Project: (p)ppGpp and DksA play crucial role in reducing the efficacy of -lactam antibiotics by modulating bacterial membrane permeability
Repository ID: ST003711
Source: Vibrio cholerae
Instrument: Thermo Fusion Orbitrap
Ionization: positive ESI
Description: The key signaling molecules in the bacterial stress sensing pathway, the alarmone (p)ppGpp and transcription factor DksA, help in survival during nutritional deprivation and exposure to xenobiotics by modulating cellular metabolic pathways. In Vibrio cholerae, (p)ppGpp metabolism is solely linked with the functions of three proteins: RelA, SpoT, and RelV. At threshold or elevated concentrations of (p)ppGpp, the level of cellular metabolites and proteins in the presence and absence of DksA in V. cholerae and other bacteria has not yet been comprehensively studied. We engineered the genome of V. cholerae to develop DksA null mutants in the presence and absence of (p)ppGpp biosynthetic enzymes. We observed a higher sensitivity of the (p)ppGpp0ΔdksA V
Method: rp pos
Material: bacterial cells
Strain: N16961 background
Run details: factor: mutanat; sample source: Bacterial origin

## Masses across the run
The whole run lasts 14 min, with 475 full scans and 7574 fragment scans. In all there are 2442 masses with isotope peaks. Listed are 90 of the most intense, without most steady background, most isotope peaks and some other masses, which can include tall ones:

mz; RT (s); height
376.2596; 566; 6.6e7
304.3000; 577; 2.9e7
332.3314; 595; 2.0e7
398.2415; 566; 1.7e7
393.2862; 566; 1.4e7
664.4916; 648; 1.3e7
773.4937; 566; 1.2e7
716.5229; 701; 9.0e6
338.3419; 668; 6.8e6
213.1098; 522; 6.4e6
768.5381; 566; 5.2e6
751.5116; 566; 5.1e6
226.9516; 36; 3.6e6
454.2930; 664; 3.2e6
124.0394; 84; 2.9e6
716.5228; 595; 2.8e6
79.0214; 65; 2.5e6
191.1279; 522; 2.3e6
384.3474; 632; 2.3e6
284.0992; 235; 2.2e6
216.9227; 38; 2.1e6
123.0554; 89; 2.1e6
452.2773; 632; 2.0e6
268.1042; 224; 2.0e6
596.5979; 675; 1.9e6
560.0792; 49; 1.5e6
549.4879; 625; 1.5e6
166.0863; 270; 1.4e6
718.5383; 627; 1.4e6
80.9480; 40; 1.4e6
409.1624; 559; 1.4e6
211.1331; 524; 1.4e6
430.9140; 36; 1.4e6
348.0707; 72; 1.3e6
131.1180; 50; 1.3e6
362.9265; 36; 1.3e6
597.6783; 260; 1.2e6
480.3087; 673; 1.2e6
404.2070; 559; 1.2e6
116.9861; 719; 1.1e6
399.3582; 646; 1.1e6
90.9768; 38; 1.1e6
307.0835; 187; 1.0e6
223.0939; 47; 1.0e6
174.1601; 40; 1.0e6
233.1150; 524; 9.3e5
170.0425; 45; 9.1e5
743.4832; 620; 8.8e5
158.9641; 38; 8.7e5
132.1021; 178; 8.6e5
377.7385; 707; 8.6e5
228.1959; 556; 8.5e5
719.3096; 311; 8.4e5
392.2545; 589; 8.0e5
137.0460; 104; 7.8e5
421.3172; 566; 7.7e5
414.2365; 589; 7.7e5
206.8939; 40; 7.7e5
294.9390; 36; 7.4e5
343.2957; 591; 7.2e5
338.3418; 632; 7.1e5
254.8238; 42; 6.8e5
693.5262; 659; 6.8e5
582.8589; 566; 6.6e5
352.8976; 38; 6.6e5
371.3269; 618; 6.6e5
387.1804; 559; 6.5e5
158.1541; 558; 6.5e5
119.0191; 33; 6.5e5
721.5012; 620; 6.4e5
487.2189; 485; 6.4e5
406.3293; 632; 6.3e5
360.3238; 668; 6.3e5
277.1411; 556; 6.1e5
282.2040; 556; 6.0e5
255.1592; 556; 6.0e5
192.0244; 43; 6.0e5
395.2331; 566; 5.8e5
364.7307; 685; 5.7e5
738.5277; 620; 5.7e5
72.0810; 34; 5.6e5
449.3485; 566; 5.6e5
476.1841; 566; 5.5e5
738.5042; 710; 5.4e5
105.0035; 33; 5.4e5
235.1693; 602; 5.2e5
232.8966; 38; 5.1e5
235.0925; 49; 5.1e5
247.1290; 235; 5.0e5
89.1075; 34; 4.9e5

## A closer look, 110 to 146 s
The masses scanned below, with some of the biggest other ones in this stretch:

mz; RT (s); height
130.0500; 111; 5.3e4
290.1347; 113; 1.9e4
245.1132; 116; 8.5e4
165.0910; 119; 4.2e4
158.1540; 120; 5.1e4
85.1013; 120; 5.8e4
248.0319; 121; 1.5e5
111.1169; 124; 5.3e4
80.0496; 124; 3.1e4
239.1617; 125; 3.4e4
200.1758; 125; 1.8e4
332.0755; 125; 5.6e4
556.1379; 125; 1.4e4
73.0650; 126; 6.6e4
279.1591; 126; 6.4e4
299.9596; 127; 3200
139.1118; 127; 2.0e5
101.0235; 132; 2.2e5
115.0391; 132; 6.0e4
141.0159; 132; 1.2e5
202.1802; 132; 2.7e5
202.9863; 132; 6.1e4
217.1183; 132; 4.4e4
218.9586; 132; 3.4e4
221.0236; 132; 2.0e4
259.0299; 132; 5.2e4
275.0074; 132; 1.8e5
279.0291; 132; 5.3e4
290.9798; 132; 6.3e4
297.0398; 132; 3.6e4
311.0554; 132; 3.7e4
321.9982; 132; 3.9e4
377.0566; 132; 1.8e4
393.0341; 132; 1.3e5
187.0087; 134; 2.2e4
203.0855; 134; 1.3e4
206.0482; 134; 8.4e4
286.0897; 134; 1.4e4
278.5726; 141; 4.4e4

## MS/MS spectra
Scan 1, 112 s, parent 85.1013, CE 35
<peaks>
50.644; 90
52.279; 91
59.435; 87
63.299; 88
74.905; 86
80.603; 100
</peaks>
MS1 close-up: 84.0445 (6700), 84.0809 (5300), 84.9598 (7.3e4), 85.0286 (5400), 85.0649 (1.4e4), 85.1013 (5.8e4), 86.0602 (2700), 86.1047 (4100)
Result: Best ion formula, uncertain: C6H13+. This scan alone may not settle the call. Some main peaks are unassigned, so the spectrum may be mixed. The spectrum may be mixed.

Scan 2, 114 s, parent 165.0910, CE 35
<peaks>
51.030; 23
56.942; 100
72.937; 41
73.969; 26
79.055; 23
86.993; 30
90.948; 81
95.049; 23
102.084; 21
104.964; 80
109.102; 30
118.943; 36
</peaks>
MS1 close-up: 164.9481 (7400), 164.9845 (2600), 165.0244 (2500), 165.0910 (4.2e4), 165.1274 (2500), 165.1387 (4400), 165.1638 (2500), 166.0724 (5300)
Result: Best ion formula, uncertain: C10H13O2+. Some main peaks are unassigned, so the spectrum may be mixed.

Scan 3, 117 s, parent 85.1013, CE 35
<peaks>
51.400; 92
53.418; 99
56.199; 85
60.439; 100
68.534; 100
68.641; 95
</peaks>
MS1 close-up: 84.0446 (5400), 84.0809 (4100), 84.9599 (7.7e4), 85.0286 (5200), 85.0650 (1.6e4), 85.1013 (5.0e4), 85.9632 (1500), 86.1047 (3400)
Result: Best ion formula, uncertain: C6H13+. This scan alone may not settle the call. Some main peaks are unassigned, so the spectrum may be mixed. The spectrum may be mixed.

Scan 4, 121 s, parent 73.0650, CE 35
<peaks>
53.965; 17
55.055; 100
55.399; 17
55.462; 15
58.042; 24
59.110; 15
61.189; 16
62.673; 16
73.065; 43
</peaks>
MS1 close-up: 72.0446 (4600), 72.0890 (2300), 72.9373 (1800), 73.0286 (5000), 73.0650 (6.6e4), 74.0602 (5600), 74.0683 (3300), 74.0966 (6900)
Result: The ion is C4H9O+. Estimated probability 0.99.
Peaks:
  73.065: C4H9O+ precursor
  55.055: C4H7+ (H2O lost)
Structure candidates for C4H8O [M+H]+, most likely first:
  2-methylpropanal, CC(C)C=O 14%
  Butanone, CCC(C)=O 7%
  Butanal, CCCC=O 4%
  not listed 75%

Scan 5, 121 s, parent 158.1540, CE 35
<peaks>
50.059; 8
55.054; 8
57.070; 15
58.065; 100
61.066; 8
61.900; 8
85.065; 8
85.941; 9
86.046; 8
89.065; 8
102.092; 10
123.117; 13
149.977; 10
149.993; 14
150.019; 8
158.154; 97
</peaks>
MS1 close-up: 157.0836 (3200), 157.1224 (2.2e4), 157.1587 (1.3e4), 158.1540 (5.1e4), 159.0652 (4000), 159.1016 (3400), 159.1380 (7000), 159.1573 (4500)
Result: Tentatively 2,2,6,6-Tetramethyl-4-piperidinol, CC1(C)CC(O)CC(C)(C)N1 (C9H19NO, [M+H]+). This scan alone may not settle the call. Estimated probability 0.67.
Peaks:
  158.154: C9H20NO+ precursor
  123.117: C9H15+ (H2O + NH3 lost)
  102.092: C5H12NO+ (C4H8 lost)
  85.065: C5H9O+ (C4H11N lost)
  61.066: C3H9O+ (C6H11N lost)
  58.065: C3H8N+
  57.070: C4H9+
  55.054: C4H7+
Structure candidates for C9H19NO [M+H]+, most likely first:
  2,2,6,6-Tetramethyl-4-piperidinol, CC1(C)CC(O)CC(C)(C)N1 67%
  not listed 33%

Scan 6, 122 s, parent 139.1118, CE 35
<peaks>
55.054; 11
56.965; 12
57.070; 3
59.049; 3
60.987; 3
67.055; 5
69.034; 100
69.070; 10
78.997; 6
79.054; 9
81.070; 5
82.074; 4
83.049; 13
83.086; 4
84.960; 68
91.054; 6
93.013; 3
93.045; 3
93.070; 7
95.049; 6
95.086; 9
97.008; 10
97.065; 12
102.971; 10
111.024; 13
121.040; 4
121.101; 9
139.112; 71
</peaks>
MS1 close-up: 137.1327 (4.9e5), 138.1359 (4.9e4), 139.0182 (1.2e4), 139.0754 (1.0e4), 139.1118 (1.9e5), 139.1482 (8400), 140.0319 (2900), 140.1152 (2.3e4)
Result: Ion C9H15O+, likely [M+H]+ of C9H14O; structure open. Estimated probability 0.84. Class: Organooxygen compounds.
Peaks:
  139.112: C9H15O+ precursor
  121.101: C9H13+ (H2O lost)
  97.065: C6H9O+ (C3H6 lost)
  95.086: C7H11+ (C2H4O lost)
  95.049: C6H7O+ (C3H8 lost)
  93.070: C7H9+ (C2H6O lost)
  91.054: C7H7+
  83.086: C6H11+ (C3H4O lost)
  83.049: C5H7O+ (C4H8 lost)
  81.070: C6H9+ (C3H6O lost)
  79.054: C6H7+ (C3H8O lost)
  69.070: C5H9+ (C4H6O lost)
  69.034: C4H5O+ (C5H10 lost)
  67.055: C5H7+ (C4H8O lost)
  55.054: C4H7+ (C5H8O lost)
Structure candidates for C9H14O [M+H]+, most likely first:
  Isophorone, CC1=CC(=O)CC(C)(C)C1 49%
  3,4,5-trimethylcyclohex-2-en-1-one, CC1=CC(=O)CC(C)C1C 9%
  3,5-dimethylcyclohept-2-en-1-one, CC1=CC(=O)CCC(C)C1 5%
  5-ethyl-3-methylcyclohex-2-en-1-one, CCC1CC(=O)C=C(C)C1 5%
  not listed 32%

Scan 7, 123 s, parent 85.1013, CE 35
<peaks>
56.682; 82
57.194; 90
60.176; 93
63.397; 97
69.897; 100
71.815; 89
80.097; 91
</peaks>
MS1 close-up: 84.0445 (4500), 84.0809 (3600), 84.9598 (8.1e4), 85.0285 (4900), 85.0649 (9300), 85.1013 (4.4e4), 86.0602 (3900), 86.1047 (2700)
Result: Best ion formula, uncertain: C6H13+. This scan alone may not settle the call. Some main peaks are unassigned, so the spectrum may be mixed. The spectrum may be mixed.

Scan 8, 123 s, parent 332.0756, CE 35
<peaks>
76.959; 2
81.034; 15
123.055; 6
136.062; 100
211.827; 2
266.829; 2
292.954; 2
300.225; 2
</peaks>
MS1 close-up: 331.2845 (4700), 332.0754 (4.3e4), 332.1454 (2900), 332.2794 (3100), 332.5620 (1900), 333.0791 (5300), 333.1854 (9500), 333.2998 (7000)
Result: Likely Deoxyadenosine monophosphate, Nc1ncnc2c1ncn2C1CC(O)C(COP(=O)(O)O)O1 (C10H14N5O6P, [M+H]+). Estimated probability 0.88.
Peaks:
  136.062: C5H6N5+ protonated adenine
  123.055: C6H7N2O+
  81.034: C5H5O+
Structure candidates for C10H14N5O6P [M+H]+, most likely first:
  Deoxyadenosine monophosphate, Nc1ncnc2c1ncn2C1CC(O)C(COP(=O)(O)O)O1 88%
  not listed 12%

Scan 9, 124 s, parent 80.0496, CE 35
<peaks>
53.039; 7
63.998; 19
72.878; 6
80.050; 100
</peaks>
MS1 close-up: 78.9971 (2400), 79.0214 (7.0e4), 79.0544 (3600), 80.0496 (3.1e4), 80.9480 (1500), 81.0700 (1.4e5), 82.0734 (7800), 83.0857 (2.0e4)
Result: Best ion formula, uncertain: C5H6N+.

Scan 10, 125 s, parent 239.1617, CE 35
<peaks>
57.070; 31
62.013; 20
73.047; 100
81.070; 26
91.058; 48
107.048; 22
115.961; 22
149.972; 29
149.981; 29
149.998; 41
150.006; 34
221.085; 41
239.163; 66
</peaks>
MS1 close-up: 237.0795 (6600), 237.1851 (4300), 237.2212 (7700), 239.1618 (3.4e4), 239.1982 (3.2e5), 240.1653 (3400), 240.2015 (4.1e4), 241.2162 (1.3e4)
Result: Reads as siloxane background ion. This scan alone may not settle the call. Estimated probability 0.93. The spectrum may be mixed.

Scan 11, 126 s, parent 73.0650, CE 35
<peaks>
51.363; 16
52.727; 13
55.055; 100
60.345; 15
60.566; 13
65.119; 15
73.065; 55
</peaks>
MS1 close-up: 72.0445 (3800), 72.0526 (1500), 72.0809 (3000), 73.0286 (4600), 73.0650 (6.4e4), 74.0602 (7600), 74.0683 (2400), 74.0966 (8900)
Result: The ion is C4H9O+. This scan alone may not settle the call. Estimated probability 0.97.
Peaks:
  73.065: C4H9O+ precursor
  55.055: C4H7+ (H2O lost)
Structure candidates for C4H8O [M+H]+, most likely first:
  2-methylpropanal, CC(C)C=O 13%
  Butanone, CCC(C)=O 7%
  Butanal, CCCC=O 4%
  not listed 76%

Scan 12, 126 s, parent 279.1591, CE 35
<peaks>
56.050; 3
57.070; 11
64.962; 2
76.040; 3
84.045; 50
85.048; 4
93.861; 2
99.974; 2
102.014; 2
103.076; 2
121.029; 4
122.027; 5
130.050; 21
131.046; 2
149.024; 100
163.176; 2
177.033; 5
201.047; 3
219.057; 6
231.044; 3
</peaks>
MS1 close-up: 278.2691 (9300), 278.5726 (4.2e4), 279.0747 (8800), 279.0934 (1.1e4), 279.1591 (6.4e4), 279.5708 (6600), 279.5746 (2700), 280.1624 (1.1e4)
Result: Ion C16H23O4+, likely [M+H]+ of C16H22O4; structure open. Estimated probability 0.86. Class: Benzene and substituted derivatives. The spectrum may be mixed.
Peaks:
  149.024: C8H5O3+
  57.070: C4H9+
Structure candidates for C16H22O4 [M+H]+, most likely first:
  Dibutyl phthalate, CCCCOC(=O)c1ccccc1C(=O)OCCCC 33%
  O=C1CCC2(CC1)OOC1(O2)C2CC3CC(C2)CC1C3 14%
  Diisobutyl phthalate, CC(C)COC(=O)c1ccccc1C(=O)OCC(C)C 12%
  Butyl isobutyl phthalate, CCCCOC(=O)c1ccccc1C(=O)OCC(C)C 5%
  not listed 36%

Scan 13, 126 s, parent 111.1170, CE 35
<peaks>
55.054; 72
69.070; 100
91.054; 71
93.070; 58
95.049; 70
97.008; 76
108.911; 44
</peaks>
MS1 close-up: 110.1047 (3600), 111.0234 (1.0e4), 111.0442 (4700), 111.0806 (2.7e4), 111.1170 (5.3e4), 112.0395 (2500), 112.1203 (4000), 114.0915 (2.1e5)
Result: The ion is C8H15+.

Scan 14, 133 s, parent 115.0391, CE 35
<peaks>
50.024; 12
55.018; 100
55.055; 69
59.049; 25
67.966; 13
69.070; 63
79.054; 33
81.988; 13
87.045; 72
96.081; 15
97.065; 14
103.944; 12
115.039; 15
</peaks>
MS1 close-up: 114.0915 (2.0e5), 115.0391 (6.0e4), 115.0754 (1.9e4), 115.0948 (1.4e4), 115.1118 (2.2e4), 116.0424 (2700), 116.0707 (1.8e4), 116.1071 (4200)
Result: Best ion formula, uncertain: C5H7O3+. May be an in-source fragment. Estimated probability 0.55.
Peaks:
  115.039: C5H7O3+ precursor
  87.045: C4H7O2+ (CO lost)
  59.049: C3H7O+ (C2O2 lost)
  55.018: C3H3O+ (C2H4O2 lost)

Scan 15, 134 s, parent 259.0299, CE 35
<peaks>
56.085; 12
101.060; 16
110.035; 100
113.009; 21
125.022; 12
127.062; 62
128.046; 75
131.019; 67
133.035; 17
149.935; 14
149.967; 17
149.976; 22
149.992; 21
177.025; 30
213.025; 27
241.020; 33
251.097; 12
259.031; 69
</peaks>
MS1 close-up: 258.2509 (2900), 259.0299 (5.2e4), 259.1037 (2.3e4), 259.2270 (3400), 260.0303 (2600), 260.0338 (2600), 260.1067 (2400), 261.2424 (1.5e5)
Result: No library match. Formula: undetermined. Mass differences fit H2O to 241.020, CH2O2 to 213.025.

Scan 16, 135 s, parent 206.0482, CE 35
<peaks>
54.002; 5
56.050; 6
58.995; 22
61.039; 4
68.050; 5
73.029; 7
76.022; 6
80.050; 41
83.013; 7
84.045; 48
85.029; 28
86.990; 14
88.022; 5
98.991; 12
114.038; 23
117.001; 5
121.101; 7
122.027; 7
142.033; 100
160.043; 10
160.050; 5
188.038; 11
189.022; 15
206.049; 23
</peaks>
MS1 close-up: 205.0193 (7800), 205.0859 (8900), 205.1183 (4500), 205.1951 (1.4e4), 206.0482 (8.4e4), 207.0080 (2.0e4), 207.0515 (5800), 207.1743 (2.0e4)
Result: Ion C7H12NO4S+, likely [M+H]+ of C7H11NO4S; structure open. Estimated probability 0.91. Class: Carboxylic acids and derivatives.
Peaks:
  206.049: C7H12NO4S+ precursor
  189.022: C7H9O4S+ (NH3 lost)
  188.038: C7H10NO3S+ (H2O lost)
  160.043: C6H10NO2S+ (CH2O2 lost)
  142.033: C6H8NOS+ (CH2O2 + H2O lost)
  122.027: C3H8NO2S+ (C4H4O2 lost)
  117.001: C4H5O2S+ (C3H7NO2 lost)
  114.038: C5H8NS+ (C2H4O4 lost)
  98.991: C4H3OS+
  88.022: C3H6NS+
  86.990: C3H3OS+
  85.029: C4H5O2+
  84.045: C4H6NO+
  83.013: C4H3O2+
  80.050: C5H6N+
  76.022: C2H6NS+
  73.029: C3H5O2+
  68.050: C4H6N+
  58.995: C2H3S+
  56.050: C3H6N+
Structure candidates for C7H11NO4S [M+H]+, most likely first:
  4-[[(1R)-1-carboxy-2-sulfanylethyl]amino]but-2-enoic acid, O=C(O)C=CCNC(CS)C(=O)O 17%
  O=C(O)CCC1NC(C(=O)O)CS1 (in silico) 13%
  4-[(2R)-2-amino-2-carboxyethyl]sulfanylbut-2-enoic acid, NC(CSCC=CC(=O)O)C(=O)O 4%
  not listed 66%

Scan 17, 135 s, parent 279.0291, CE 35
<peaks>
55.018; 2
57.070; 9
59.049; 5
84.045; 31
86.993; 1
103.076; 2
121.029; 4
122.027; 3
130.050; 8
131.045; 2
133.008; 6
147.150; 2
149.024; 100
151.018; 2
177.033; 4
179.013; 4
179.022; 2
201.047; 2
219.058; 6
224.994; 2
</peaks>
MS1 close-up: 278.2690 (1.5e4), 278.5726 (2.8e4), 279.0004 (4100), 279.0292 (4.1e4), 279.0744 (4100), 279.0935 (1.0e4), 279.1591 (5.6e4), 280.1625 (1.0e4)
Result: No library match. Formula: undetermined. Small ions: 130.050 C5H8NO3+, 84.045 C4H6NO+, 57.070 C4H9+. The spectrum may be mixed.

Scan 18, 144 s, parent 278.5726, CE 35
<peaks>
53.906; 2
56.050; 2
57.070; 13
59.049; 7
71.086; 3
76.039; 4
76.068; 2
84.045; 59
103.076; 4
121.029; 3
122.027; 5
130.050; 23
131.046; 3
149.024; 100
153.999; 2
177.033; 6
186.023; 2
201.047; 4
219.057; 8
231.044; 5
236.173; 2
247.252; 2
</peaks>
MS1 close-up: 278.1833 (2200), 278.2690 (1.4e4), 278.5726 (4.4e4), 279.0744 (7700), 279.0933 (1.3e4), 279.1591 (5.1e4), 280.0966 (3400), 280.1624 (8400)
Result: Reads as multiply charged ion. Another ion of the same compound would help confirm this. Estimated probability 0.90. The spectrum may be mixed.

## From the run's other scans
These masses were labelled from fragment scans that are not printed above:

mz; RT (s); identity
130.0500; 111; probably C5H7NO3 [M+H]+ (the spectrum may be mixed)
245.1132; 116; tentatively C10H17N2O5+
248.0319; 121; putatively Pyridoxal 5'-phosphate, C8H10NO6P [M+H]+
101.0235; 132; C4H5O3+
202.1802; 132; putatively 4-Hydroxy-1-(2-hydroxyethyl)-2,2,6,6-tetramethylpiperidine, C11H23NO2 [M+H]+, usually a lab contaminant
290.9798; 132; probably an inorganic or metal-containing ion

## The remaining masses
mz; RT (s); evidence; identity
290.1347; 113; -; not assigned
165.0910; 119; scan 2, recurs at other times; tentatively C10H13O2+ (the spectrum may be mixed) (perhaps background, or a peak's tail)
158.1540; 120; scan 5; tentatively 2,2,6,6-Tetramethyl-4-piperidinol, C9H19NO [M+H]+, usually a lab contaminant
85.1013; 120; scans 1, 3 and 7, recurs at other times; tentatively C6H13+ (the spectrum may be mixed) (perhaps background, or a peak's tail)
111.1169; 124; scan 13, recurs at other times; probably C8H15+ (perhaps background, or a peak's tail)
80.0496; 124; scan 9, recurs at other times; tentatively C5H6N+ (perhaps background, or a peak's tail)
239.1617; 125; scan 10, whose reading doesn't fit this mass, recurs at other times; not assigned (perhaps background, or a peak's tail)
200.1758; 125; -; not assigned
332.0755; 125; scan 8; likely Deoxyadenosine monophosphate, C10H14N5O6P [M+H]+
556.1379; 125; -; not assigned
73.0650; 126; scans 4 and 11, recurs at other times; C4H9O+ (perhaps background, or a peak's tail)
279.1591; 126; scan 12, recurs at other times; probably C16H22O4 [M+H]+ (the spectrum may be mixed) (perhaps background, or a peak's tail)
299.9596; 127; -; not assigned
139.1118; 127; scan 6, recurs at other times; probably C9H14O [M+H]+ (perhaps background, or a peak's tail)
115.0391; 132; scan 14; tentatively C5H7O3+
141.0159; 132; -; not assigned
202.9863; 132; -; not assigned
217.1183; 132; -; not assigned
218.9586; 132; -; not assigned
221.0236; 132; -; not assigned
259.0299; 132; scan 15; not assigned
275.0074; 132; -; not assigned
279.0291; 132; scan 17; not assigned
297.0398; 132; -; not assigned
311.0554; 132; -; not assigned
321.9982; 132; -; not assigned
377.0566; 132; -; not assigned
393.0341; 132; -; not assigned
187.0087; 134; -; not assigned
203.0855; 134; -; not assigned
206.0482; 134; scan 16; probably C7H11NO4S [M+H]+
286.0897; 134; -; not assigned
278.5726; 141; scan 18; probably a multiply charged ion